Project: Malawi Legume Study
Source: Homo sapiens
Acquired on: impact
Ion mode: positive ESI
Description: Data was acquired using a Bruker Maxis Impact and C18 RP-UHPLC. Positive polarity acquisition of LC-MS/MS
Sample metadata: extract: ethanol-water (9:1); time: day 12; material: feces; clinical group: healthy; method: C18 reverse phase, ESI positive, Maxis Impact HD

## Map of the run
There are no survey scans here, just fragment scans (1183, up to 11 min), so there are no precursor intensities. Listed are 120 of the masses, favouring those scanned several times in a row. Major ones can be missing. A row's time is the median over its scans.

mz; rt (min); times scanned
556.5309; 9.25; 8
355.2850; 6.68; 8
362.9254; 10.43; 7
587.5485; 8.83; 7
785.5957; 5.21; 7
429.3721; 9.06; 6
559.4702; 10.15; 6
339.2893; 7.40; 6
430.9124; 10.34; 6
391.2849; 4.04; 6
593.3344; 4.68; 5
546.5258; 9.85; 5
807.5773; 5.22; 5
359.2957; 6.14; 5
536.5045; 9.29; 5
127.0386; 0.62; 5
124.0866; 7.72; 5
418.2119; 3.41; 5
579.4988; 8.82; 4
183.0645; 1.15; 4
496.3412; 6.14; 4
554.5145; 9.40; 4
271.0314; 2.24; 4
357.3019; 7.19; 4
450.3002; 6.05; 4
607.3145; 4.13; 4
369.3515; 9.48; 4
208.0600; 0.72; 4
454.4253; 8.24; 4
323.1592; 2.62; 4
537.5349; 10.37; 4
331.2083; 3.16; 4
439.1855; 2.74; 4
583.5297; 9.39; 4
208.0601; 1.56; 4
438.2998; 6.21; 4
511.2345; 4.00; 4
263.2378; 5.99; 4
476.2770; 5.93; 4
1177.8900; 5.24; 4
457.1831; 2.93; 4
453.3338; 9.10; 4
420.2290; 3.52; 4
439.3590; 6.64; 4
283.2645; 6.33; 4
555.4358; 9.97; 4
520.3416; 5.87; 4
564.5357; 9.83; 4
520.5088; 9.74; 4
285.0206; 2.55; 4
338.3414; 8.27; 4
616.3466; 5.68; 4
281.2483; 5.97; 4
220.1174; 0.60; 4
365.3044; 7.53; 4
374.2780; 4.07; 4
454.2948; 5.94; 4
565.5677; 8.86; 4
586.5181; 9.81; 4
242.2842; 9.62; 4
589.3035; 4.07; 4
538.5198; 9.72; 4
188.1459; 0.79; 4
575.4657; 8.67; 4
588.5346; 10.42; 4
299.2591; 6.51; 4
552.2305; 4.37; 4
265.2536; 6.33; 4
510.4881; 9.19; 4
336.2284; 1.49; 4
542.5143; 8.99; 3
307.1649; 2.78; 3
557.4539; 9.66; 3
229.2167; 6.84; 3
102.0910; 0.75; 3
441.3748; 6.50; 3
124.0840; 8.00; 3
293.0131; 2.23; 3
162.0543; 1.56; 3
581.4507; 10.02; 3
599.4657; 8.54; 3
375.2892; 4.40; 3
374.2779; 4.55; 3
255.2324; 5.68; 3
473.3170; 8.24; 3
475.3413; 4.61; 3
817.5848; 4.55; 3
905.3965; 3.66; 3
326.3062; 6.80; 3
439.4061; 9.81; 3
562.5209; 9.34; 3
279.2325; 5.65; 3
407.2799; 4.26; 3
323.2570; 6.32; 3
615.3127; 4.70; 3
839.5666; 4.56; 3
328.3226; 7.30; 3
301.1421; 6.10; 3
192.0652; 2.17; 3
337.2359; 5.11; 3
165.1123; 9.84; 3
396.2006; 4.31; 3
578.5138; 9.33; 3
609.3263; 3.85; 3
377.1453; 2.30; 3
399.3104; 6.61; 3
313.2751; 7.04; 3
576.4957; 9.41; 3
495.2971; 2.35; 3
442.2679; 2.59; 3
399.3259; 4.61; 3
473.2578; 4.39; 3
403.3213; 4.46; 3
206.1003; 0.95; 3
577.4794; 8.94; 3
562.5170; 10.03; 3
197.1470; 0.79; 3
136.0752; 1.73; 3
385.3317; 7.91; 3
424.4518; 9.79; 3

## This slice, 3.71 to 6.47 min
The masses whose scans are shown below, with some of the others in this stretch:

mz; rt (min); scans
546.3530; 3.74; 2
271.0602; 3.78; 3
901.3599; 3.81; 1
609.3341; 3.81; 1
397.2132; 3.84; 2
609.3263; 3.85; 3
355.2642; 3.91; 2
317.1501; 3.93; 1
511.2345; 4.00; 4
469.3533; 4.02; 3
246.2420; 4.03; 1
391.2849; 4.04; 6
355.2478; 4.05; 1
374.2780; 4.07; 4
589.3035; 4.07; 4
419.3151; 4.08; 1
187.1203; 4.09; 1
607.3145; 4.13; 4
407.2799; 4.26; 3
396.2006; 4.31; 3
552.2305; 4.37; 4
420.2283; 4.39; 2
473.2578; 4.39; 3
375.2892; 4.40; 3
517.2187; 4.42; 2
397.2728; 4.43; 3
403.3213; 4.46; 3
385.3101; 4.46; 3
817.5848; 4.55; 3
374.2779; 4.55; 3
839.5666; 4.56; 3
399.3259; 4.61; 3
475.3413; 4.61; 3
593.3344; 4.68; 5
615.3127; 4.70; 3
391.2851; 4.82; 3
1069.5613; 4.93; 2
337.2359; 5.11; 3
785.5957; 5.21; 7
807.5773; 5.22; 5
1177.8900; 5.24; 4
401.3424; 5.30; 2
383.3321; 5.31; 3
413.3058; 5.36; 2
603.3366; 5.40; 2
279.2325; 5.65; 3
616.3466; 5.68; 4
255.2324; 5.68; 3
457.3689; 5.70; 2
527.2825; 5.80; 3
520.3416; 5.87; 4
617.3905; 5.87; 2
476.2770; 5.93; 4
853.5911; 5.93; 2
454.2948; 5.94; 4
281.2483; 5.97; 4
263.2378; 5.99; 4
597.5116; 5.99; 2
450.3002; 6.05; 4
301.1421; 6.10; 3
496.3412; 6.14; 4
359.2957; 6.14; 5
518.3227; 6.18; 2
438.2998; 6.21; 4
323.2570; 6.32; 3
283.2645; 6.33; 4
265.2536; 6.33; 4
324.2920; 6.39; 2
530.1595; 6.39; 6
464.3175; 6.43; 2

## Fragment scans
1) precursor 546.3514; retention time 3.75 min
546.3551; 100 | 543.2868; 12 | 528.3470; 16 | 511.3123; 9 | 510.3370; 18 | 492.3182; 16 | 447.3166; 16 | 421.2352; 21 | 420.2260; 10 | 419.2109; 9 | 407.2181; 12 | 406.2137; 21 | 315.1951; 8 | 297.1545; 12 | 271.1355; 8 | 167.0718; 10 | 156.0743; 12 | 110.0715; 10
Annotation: Tentatively His-CA, CC(CCC(=O)NC(Cc1cnc[nH]1)C(=O)O)C1CCC2C3C(O)CC4CC(O)CCC4(C)C3CC(O)C12C or a related isomer (C30H47N3O6, [M+H]+). This scan alone may not settle the call. Confidence 0.53.
Peaks:
  m/z 110.0715 C5H8N3+
  m/z 315.1951 C20H27O3+
  m/z 407.2181 C21H31N2O6+
  m/z 510.3370 C30H44N3O4+
  m/z 511.3123 C30H43N2O5+
  m/z 528.3470 C30H46N3O5+
  m/z 546.3551 C30H48N3O6+ (precursor)
Possible structures for C30H47N3O6 [M+H]+ (probability):
  His-CA, CC(CCC(=O)NC(Cc1cnc[nH]1)C(=O)O)C1CCC2C3C(O)CC4CC(O)CCC4(C)C3CC(O)C12C: 0.12
  CC(CCC(=O)c1ncc(CC(N)C(=O)O)[nH]1)C1CCC2C3C(O)CC4CC(O)CCC4(C)C3CC(O)C12C: 0.03
  not listed: 0.85

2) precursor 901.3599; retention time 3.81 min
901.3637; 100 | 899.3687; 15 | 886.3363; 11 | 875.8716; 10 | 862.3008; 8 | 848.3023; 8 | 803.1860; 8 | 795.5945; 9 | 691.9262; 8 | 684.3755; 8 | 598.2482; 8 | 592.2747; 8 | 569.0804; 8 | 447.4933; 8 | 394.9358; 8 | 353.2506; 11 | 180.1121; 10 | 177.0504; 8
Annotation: Tentative composition C48H54N4NaO12+. Another ion of the same compound would help confirm this. Confidence 0.71.

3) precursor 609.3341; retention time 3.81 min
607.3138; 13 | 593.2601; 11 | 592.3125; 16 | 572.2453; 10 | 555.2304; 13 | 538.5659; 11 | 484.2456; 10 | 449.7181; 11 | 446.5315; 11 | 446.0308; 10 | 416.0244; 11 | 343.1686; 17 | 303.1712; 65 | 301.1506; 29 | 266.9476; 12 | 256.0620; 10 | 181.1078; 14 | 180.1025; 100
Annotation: C33H45N4O7+; most likely C33H44N4O7 as [M+H]+. No structure assigned. This scan alone may not settle the call. Confidence 0.71.
Peaks:
  m/z 180.1025 C10H14NO2+
  m/z 256.0620 C14H10NO4+
  m/z 301.1506 C12H21N4O5+
  m/z 343.1686 C24H23O2+
Possible structures for C33H44N4O7 [M+H]+ (probability):
  CCC1=C(C)C(Cc2[nH]c(Cc3[nH]c(CC4NC(=O)C(C)=C4CCO)c(C)c3CCC(=O)O)c(CCC(=O)O)c2C)NC1=O: 0.19
  CC=C1C(=O)NC(Cc2[nH]c(Cc3[nH]c(=CC4NC(=O)C(C)C4CC)c(=CO)c3CCC(=O)O)c(CCC(=O)O)c2C)C1C: 0.03
  CCC1C(=O)NC(Cc2[nH]c(Cc3[nH]c(C=C4NC(=O)C(C)C4CC)c(C)c3CCC(=O)O)c(CCC(=O)O)c2C)C1=CO: 0.03
  not listed: 0.75

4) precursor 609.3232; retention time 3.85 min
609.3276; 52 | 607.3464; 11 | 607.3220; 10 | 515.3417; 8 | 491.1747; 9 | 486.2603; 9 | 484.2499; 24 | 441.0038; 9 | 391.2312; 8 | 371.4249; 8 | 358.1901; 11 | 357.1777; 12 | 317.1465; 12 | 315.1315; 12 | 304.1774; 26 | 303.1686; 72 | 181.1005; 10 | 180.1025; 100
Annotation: Tentative composition C33H45N4O7+. This scan alone may not settle the call. Confidence 0.73.
Peaks:
  m/z 180.1025 C10H14NO2+
  m/z 181.1005 C14H13+
  m/z 358.1901 C23H24N3O+
  m/z 484.2499 C31H34NO4+
  m/z 609.3276 C33H45N4O7+ (precursor)

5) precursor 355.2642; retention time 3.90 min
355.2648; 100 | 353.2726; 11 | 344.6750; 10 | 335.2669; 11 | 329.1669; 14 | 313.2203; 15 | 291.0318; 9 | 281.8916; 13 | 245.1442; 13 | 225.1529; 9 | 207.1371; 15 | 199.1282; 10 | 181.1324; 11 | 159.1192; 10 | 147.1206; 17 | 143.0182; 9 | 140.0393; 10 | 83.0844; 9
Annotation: Tentative composition C24H35O2+. This scan alone may not settle the call.

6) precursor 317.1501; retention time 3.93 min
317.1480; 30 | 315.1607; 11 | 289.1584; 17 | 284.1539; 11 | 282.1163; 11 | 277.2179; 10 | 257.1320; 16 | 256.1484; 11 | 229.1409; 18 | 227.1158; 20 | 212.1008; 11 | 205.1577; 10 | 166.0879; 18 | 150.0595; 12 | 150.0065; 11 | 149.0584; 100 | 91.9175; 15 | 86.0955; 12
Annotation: The ion is C17H21N2O4+. This scan alone may not settle the call.

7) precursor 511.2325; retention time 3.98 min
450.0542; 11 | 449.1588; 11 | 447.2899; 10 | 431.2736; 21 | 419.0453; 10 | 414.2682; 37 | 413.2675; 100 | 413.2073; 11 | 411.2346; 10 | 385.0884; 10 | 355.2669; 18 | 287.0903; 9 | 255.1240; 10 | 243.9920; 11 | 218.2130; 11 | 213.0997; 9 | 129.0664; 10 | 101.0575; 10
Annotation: Tentative composition C24H40NaO8S+. Confidence 0.55.
Peaks:
  m/z 413.2675 C24H38NaO4+
  m/z 431.2736 C24H40NaO5+

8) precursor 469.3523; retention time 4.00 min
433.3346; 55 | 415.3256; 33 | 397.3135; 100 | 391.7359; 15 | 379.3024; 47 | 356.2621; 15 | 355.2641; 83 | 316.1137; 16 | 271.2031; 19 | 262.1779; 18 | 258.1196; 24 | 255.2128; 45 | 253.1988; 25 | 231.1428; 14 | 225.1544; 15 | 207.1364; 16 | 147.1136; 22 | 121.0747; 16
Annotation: Tentative composition C27H49O6+. Confidence 0.57.
Peaks:
  m/z 207.1364 C13H19O2+
  m/z 255.2128 C19H27+
  m/z 355.2641 C24H35O2+
  m/z 397.3135 C27H41O2+
  m/z 433.3346 C27H45O4+
Possible structures for C27H48O6 [M+H]+ (probability):
  CC(CO)CCCC(C)C1C(O)C(O)C2C3C(O)C(O)C4CC(O)CCC4(C)C3CCC12C: 0.15
  5beta-Dermophol, CC(CCCC(O)(CO)CO)C1CCC2C3C(O)CC4CC(O)CCC4(C)C3CC(O)C12C: 0.09
  5alpha-cholestane-3beta,4beta,6beta,8,15beta,24-hexaol, CC(C)C(O)CCC(C)C1CC(O)C2C1(C)CCC1C3(C)CCC(O)C(O)C3C(O)CC12O: 0.04
  not listed: 0.72

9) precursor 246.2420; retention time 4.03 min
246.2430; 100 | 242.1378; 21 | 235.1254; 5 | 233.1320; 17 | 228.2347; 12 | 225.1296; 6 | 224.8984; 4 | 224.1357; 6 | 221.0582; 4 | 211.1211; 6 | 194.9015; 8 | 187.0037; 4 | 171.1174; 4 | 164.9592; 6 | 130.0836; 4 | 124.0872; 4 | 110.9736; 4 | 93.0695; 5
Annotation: Tentative composition C14H32NO2+. This scan alone may not settle the call.

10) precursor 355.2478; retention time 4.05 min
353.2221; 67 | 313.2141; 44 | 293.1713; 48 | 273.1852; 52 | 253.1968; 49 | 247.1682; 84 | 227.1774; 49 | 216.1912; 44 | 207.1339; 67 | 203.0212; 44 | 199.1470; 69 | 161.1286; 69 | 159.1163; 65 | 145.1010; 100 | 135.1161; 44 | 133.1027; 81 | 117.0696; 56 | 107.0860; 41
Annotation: Tentative composition C18H36NaO5+. Another ion of the same compound would help confirm this.

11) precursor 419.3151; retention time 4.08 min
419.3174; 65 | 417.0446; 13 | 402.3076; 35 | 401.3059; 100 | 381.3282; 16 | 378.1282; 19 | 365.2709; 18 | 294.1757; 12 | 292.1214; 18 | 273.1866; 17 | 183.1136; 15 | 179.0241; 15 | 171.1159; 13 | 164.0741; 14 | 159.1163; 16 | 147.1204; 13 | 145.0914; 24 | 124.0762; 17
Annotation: Tentative composition C26H43O4+. Some main peaks are unassigned, so the spectrum may be mixed.

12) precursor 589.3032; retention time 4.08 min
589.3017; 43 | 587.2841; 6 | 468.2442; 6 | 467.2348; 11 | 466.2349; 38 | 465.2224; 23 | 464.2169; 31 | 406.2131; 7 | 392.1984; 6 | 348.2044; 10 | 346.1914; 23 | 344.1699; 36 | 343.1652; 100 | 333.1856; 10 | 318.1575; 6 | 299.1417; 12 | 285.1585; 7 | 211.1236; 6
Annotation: Tentatively C=CC1=C(C)C(CC2=NC(=Cc3[nH]c(CC4NC(=O)C(C)=C4CC)c(C)c3CCC(=O)O)C(CCC(=O)O)=C2C)NC1=O (C33H40N4O6, [M+H]+). Confidence 0.53. Likely class: Tetrapyrroles and derivatives.
Peaks:
  m/z 211.1236 C14H15N2+
  m/z 285.1585 C17H21N2O2+
  m/z 333.1856 C23H25O2+
  m/z 343.1652 C19H23N2O4+
  m/z 346.1914 C22H24N3O+
  m/z 464.2169 C26H30N3O5+
  m/z 465.2224 C28H33O6+
  m/z 467.2348 C30H31N2O3+
  m/z 589.3017 C33H41N4O6+ (precursor)
Possible structures for C33H40N4O6 [M+H]+ (probability):
  C=CC1=C(C)C(CC2=NC(=Cc3[nH]c(CC4NC(=O)C(C)=C4CC)c(C)c3CCC(=O)O)C(CCC(=O)O)=C2C)NC1=O: 0.53
  not listed: 0.47

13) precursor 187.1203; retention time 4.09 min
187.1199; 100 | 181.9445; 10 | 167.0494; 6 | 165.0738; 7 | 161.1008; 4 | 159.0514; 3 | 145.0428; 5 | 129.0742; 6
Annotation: The ion is C10H16N2Na+. Another ion of the same compound would help confirm this.

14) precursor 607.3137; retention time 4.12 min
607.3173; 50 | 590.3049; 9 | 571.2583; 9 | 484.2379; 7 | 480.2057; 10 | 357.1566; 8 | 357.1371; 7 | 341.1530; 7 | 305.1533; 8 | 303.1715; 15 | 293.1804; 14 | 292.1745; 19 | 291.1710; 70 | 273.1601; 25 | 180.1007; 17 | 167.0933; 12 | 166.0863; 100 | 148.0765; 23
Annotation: C33H43N4O7+; most likely C33H42N4O7 as [M+H]+. No structure assigned. Confidence 0.73.
Peaks:
  m/z 148.0765 C9H10NO+
  m/z 166.0863 C9H12NO2+
  m/z 167.0933 C7H11N4O+
  m/z 180.1007 C10H14NO2+
  m/z 273.1601 C16H21N2O2+
  m/z 291.1710 C16H23N2O3+
  m/z 293.1804 C11H25N4O5+
  m/z 305.1533 C21H21O2+
  m/z 341.1530 C24H21O2+
  m/z 607.3173 C33H43N4O7+ (precursor)

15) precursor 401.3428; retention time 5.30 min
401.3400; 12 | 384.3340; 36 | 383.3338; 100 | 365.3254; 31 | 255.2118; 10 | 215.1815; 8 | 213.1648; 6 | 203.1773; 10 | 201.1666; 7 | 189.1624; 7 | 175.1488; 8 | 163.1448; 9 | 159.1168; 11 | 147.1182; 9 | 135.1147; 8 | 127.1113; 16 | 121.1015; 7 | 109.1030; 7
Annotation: The ion is C27H45O2+. Confidence 0.99.
Peaks:
  m/z 121.1015 C9H13+
  m/z 127.1113 C8H15O+
  m/z 147.1182 C11H15+
  m/z 159.1168 C12H15+
  m/z 175.1488 C13H19+
  m/z 189.1624 C14H21+
  m/z 203.1773 C15H23+
  m/z 213.1648 C16H21+
  m/z 255.2118 C19H27+
  m/z 383.3338 C27H43O+
  m/z 401.3400 C27H45O2+ (precursor)
Possible structures (probability):
  alfacalcidol, C=C1C(=CC=C2CCCC3(C)C2CCC3C(C)CCCC(C)C)CC(O)CC1O as [M+H]+: 0.25
  7alpha,25-dihydroxycholesterol, CC(CCCC(C)(C)O)C1CCC2C3C(O)C=C4CC(O)CCC4(C)C3CCC12C as [M+H-H2O]+: 0.10
  3beta-hydroxy-5-cholesten-26-al, CC(C=O)CCCC(C)C1CCC2C3CC=C4CC(O)CCC4(C)C3CCC12C as [M+H]+: 0.09
  20,22-dihydroxycholesterol, CC(C)CCC(O)C(C)(O)C1CCC2C3CC=C4CC(O)CCC4(C)C3CCC21C as [M+H-H2O]+: 0.04
  not listed: 0.52

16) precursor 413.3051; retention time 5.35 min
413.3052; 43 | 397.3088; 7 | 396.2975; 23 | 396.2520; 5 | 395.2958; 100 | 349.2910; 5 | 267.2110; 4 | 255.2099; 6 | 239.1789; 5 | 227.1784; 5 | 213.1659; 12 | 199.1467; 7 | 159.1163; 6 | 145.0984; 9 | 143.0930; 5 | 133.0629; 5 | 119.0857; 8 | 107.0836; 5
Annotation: The ion is C27H41O3+. Confidence 0.96.
Peaks:
  m/z 119.0857 C9H11+
  m/z 159.1163 C12H15+
  m/z 199.1467 C15H19+
  m/z 227.1784 C17H23+
  m/z 239.1789 C18H23+
  m/z 255.2099 C19H27+
  m/z 267.2110 C20H27+
  m/z 349.2910 C26H37+
  m/z 395.2958 C27H39O2+
  m/z 413.3052 C27H41O3+ (precursor)
Possible structures for C27H40O3 [M+H]+ (probability):
  CC(CO)CC1=C2CC3C4CC=C5CC(O)CCC5(C)C4CCC3(C)C2C(C)C1=O: 0.14
  not listed: 0.86

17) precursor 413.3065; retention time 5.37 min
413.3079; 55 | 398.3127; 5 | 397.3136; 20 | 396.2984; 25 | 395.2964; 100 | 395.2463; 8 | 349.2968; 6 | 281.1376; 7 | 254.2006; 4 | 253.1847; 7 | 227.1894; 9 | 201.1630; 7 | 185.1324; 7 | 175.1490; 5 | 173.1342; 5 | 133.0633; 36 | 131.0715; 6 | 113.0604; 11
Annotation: Tentative composition C27H41O3+. Confidence 0.87. Likely class: Steroids and steroid derivatives.
Peaks:
  m/z 113.0604 C6H9O2+
  m/z 131.0715 C6H11O3+
  m/z 133.0633 C9H9O+
  m/z 175.1490 C13H19+
  m/z 185.1324 C14H17+
  m/z 201.1630 C15H21+
  m/z 395.2964 C27H39O2+
  m/z 413.3079 C27H41O3+ (precursor)

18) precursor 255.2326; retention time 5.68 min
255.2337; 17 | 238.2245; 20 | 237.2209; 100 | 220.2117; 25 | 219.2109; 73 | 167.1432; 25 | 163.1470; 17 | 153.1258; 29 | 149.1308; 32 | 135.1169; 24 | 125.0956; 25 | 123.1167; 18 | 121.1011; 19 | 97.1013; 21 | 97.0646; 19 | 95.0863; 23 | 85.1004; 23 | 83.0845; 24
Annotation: The ion is C16H31O2+. Confidence 1.00.
Peaks:
  m/z 83.0845 C6H11+
  m/z 85.1004 C6H13+
  m/z 95.0863 C7H11+
  m/z 97.0646 C6H9O+
  m/z 97.1013 C7H13+
  m/z 121.1011 C9H13+
  m/z 123.1167 C9H15+
  m/z 125.0956 C8H13O+
  m/z 135.1169 C10H15+
  m/z 153.1258 C10H17O+
  m/z 167.1432 C11H19O+
  m/z 219.2109 C16H27+
  m/z 237.2209 C16H29O+
  m/z 255.2337 C16H31O2+ (precursor)

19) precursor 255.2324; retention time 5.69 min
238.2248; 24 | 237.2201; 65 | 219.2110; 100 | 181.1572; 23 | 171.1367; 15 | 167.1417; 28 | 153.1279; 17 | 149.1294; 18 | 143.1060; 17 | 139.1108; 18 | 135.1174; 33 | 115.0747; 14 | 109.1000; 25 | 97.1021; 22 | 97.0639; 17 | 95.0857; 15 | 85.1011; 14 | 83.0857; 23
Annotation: The ion is C16H31O2+. Confidence 1.00.
Peaks:
  m/z 83.0857 C6H11+
  m/z 85.1011 C6H13+
  m/z 95.0857 C7H11+
  m/z 97.0639 C6H9O+
  m/z 97.1021 C7H13+
  m/z 109.1000 C8H13+
  m/z 115.0747 C6H11O2+
  m/z 135.1174 C10H15+
  m/z 139.1108 C9H15O+
  m/z 143.1060 C8H15O2+
  m/z 153.1279 C10H17O+
  m/z 167.1417 C11H19O+
  m/z 171.1367 C10H19O2+
  m/z 181.1572 C12H21O+
  m/z 219.2110 C16H27+
  m/z 237.2201 C16H29O+

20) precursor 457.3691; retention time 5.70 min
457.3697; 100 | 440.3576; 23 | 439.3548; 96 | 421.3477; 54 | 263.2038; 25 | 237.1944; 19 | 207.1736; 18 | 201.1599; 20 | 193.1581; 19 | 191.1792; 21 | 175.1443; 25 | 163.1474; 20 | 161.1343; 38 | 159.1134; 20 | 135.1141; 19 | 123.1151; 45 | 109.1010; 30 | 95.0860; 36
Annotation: The ion is C30H49O3+. Confidence 0.99.
Peaks:
  m/z 95.0860 C7H11+
  m/z 109.1010 C8H13+
  m/z 163.1474 C12H19+
  m/z 191.1792 C14H23+
  m/z 193.1581 C13H21O+
  m/z 207.1736 C14H23O+
  m/z 421.3477 C30H45O+
  m/z 439.3548 C30H47O2+
  m/z 457.3697 C30H49O3+ (precursor)

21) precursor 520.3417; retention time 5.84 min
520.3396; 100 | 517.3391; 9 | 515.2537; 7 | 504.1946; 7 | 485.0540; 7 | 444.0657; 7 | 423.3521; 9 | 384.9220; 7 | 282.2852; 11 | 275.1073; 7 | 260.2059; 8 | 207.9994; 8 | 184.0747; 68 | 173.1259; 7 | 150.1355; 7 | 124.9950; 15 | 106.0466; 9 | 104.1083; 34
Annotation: lysophosphatidylcholine; LPC 18:2; C26H50NO7P; [M+H]+. The chain is known only by its carbons and double bonds.
Peaks:
  m/z 104.1083 C5H14NO+
  m/z 207.9994 C5H7NO6P+
  m/z 520.3396 C26H51NO7P+ (precursor)

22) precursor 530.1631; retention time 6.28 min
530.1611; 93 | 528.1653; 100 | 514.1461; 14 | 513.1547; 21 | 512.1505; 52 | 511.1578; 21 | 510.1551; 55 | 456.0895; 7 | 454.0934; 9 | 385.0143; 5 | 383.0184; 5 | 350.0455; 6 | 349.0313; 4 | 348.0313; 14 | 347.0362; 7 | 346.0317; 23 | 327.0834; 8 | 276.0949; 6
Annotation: Mass differences fit H2O to 512.1505, HF to 510.1551. Formula: undetermined. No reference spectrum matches.

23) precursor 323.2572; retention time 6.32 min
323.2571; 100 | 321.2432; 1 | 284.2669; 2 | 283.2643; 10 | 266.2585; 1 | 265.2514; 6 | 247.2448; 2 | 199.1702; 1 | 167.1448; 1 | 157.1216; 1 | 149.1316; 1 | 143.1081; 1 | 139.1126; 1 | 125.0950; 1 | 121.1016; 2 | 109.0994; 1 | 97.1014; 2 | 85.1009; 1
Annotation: Tentative composition C18H36NaO3+. Confidence 0.85.
Peaks:
  m/z 85.1009 C6H13+
  m/z 97.1014 C7H13+
  m/z 121.1016 C9H13+
  m/z 139.1126 C9H15O+
  m/z 143.1081 C8H15O2+
  m/z 149.1316 C11H17+
  m/z 157.1216 C9H17O2+
  m/z 199.1702 C12H23O2+
  m/z 283.2643 C18H35O2+
  m/z 323.2571 C18H36NaO3+ (precursor)

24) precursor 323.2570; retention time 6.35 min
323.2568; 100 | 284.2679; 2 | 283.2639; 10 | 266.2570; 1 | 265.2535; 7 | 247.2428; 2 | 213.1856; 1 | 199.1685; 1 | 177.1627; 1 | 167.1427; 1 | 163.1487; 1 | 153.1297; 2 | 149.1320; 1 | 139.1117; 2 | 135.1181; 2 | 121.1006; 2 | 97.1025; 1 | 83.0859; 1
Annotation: Tentative composition C18H36NaO3+. Confidence 0.85.
Peaks:
  m/z 83.0859 C6H11+
  m/z 97.1025 C7H13+
  m/z 121.1006 C9H13+
  m/z 135.1181 C10H15+
  m/z 139.1117 C9H15O+
  m/z 149.1320 C11H17+
  m/z 163.1487 C12H19+
  m/z 167.1427 C11H19O+
  m/z 199.1685 C12H23O2+
  m/z 213.1856 C13H25O2+
  m/z 247.2428 C18H31+
  m/z 265.2535 C18H33O+
  m/z 283.2639 C18H35O2+
  m/z 323.2568 C18H36NaO3+ (precursor)

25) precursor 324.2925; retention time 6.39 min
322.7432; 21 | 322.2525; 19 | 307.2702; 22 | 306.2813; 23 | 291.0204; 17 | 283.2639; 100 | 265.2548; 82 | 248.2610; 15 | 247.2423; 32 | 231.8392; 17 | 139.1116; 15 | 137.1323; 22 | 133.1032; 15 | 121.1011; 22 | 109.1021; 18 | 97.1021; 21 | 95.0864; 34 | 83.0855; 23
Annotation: Tentative composition C20H38NO2+. Confidence 0.56.
Peaks:
  m/z 83.0855 C6H11+
  m/z 95.0864 C7H11+
  m/z 97.1021 C7H13+
  m/z 109.1021 C8H13+
  m/z 121.1011 C9H13+
  m/z 137.1323 C10H17+
  m/z 139.1116 C9H15O+
  m/z 247.2423 C18H31+
  m/z 265.2548 C18H33O+
  m/z 283.2639 C18H35O2+
  m/z 306.2813 C20H36NO+

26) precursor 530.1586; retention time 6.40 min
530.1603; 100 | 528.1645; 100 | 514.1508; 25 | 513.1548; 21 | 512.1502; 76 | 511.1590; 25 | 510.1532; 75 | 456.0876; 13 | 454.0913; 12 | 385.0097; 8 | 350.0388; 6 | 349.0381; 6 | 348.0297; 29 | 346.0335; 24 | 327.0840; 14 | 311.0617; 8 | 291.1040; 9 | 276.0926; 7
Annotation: Mass differences fit H2O to 512.1502, HF to 510.1532. Formula: undetermined. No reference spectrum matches.

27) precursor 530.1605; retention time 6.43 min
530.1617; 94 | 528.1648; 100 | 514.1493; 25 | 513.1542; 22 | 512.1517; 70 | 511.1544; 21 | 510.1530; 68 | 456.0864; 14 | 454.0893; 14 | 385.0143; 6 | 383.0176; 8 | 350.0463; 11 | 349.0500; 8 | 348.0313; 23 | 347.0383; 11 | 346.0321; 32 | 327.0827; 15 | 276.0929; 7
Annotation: Mass differences fit H2O to 512.1517, HF to 510.1530, C8H13NO5 to 327.0827. Formula: undetermined. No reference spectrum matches.

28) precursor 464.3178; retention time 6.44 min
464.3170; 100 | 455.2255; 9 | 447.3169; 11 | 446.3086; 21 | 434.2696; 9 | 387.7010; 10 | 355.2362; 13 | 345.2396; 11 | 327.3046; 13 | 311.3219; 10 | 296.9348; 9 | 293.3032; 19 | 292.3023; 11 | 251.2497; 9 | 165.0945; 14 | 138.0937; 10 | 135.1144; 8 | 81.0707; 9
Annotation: Tentative composition C23H47NO6P+. This scan alone may not settle the call.

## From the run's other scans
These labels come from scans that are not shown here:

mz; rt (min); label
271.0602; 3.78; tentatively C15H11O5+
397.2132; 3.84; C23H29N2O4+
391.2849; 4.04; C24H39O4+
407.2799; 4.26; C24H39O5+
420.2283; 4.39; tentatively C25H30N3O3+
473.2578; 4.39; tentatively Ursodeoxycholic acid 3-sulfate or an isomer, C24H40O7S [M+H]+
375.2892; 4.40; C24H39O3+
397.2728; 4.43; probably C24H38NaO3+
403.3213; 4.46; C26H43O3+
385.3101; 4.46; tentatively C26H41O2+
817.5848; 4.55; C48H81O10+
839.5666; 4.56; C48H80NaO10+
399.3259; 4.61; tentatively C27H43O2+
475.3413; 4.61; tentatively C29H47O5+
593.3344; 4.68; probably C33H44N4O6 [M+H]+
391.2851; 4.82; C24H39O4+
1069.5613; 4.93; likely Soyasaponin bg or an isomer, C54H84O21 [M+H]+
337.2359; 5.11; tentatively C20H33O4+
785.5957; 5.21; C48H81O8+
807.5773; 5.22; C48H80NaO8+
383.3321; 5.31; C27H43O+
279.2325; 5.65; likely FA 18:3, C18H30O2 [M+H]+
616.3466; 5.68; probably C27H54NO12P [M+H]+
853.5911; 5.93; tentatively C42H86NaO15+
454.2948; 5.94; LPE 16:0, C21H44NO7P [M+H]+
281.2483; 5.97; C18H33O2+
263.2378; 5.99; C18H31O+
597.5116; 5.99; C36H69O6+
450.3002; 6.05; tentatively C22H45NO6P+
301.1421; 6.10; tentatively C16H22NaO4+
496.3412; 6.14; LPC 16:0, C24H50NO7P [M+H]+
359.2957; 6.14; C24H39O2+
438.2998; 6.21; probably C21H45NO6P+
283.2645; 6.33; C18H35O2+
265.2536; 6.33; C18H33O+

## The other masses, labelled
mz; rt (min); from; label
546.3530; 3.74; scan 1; tentatively His-CA or an isomer, C30H47N3O6 [M+H]+
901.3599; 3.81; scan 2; tentatively C48H54N4NaO12+
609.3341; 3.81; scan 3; probably C33H44N4O7 [M+H]+
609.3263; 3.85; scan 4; tentatively C33H45N4O7+
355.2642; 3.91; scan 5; tentatively C24H35O2+
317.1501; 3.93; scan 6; probably C17H21N2O4+
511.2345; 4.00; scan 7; tentatively C24H40NaO8S+
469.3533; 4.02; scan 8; tentatively C27H49O6+
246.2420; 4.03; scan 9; tentatively C14H32NO2+
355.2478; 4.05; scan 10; tentatively C18H36NaO5+
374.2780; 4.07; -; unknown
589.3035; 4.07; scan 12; tentatively C=CC1=C(C)C(CC2=NC(=Cc3[nH]c(CC4NC(=O)C(C)=C4CC)c(C)c3CCC(=O)O)C(CCC(=O)O)=C2C)NC1=O, C33H40N4O6 [M+H]+
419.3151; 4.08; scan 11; tentatively C26H43O4+ (the spectrum may be mixed)
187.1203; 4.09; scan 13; probably C10H16N2Na+
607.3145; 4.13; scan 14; probably C33H42N4O7 [M+H]+
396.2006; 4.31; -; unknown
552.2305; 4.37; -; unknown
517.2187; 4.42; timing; probably [M+2Na-H]+ of the molecule that gives 473.2578 (tentatively Ursodeoxycholic acid 3-sulfate or an isomer)
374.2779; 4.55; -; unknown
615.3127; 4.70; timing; probably [M+Na]+ of the molecule that gives 593.3344 (C33H44N4O6)
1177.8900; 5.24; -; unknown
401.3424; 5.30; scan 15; C27H45O2+
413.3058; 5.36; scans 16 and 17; C27H41O3+
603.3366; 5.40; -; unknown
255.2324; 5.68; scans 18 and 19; C16H31O2+
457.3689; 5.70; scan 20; C30H49O3+
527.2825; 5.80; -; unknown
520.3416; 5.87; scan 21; LPC 18:2, C26H50NO7P [M+H]+
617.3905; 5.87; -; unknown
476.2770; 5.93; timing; probably [M+Na]+ of the molecule that gives 454.2948 (LPE 16:0)
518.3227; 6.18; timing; probably [M+Na]+ of the molecule that gives 496.3412 (LPC 16:0)
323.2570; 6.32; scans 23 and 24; tentatively C18H36NaO3+
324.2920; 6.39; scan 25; tentatively C20H38NO2+
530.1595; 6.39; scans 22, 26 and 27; unknown
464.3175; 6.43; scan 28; tentatively C23H47NO6P+

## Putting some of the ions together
- At 4.39 min, 2 masses probably come from one molecule, tentatively Ursodeoxycholic acid 3-sulfate or an isomer (C24H40O7S): 473.2578 [M+H]+ and 517.2187 [M+2Na-H]+.
- At 4.68 min, 2 masses probably come from one molecule, C33H44N4O6: 593.3344 [M+H]+ and 615.3127 [M+Na]+.
- At 5.94 min, 2 masses probably come from one molecule, LPE 16:0 (C21H44NO7P): 454.2948 [M+H]+ and 476.2770 [M+Na]+.
- At 6.14 min, 2 masses probably come from one molecule, LPC 16:0 (C24H50NO7P): 496.3412 [M+H]+ and 518.3227 [M+Na]+.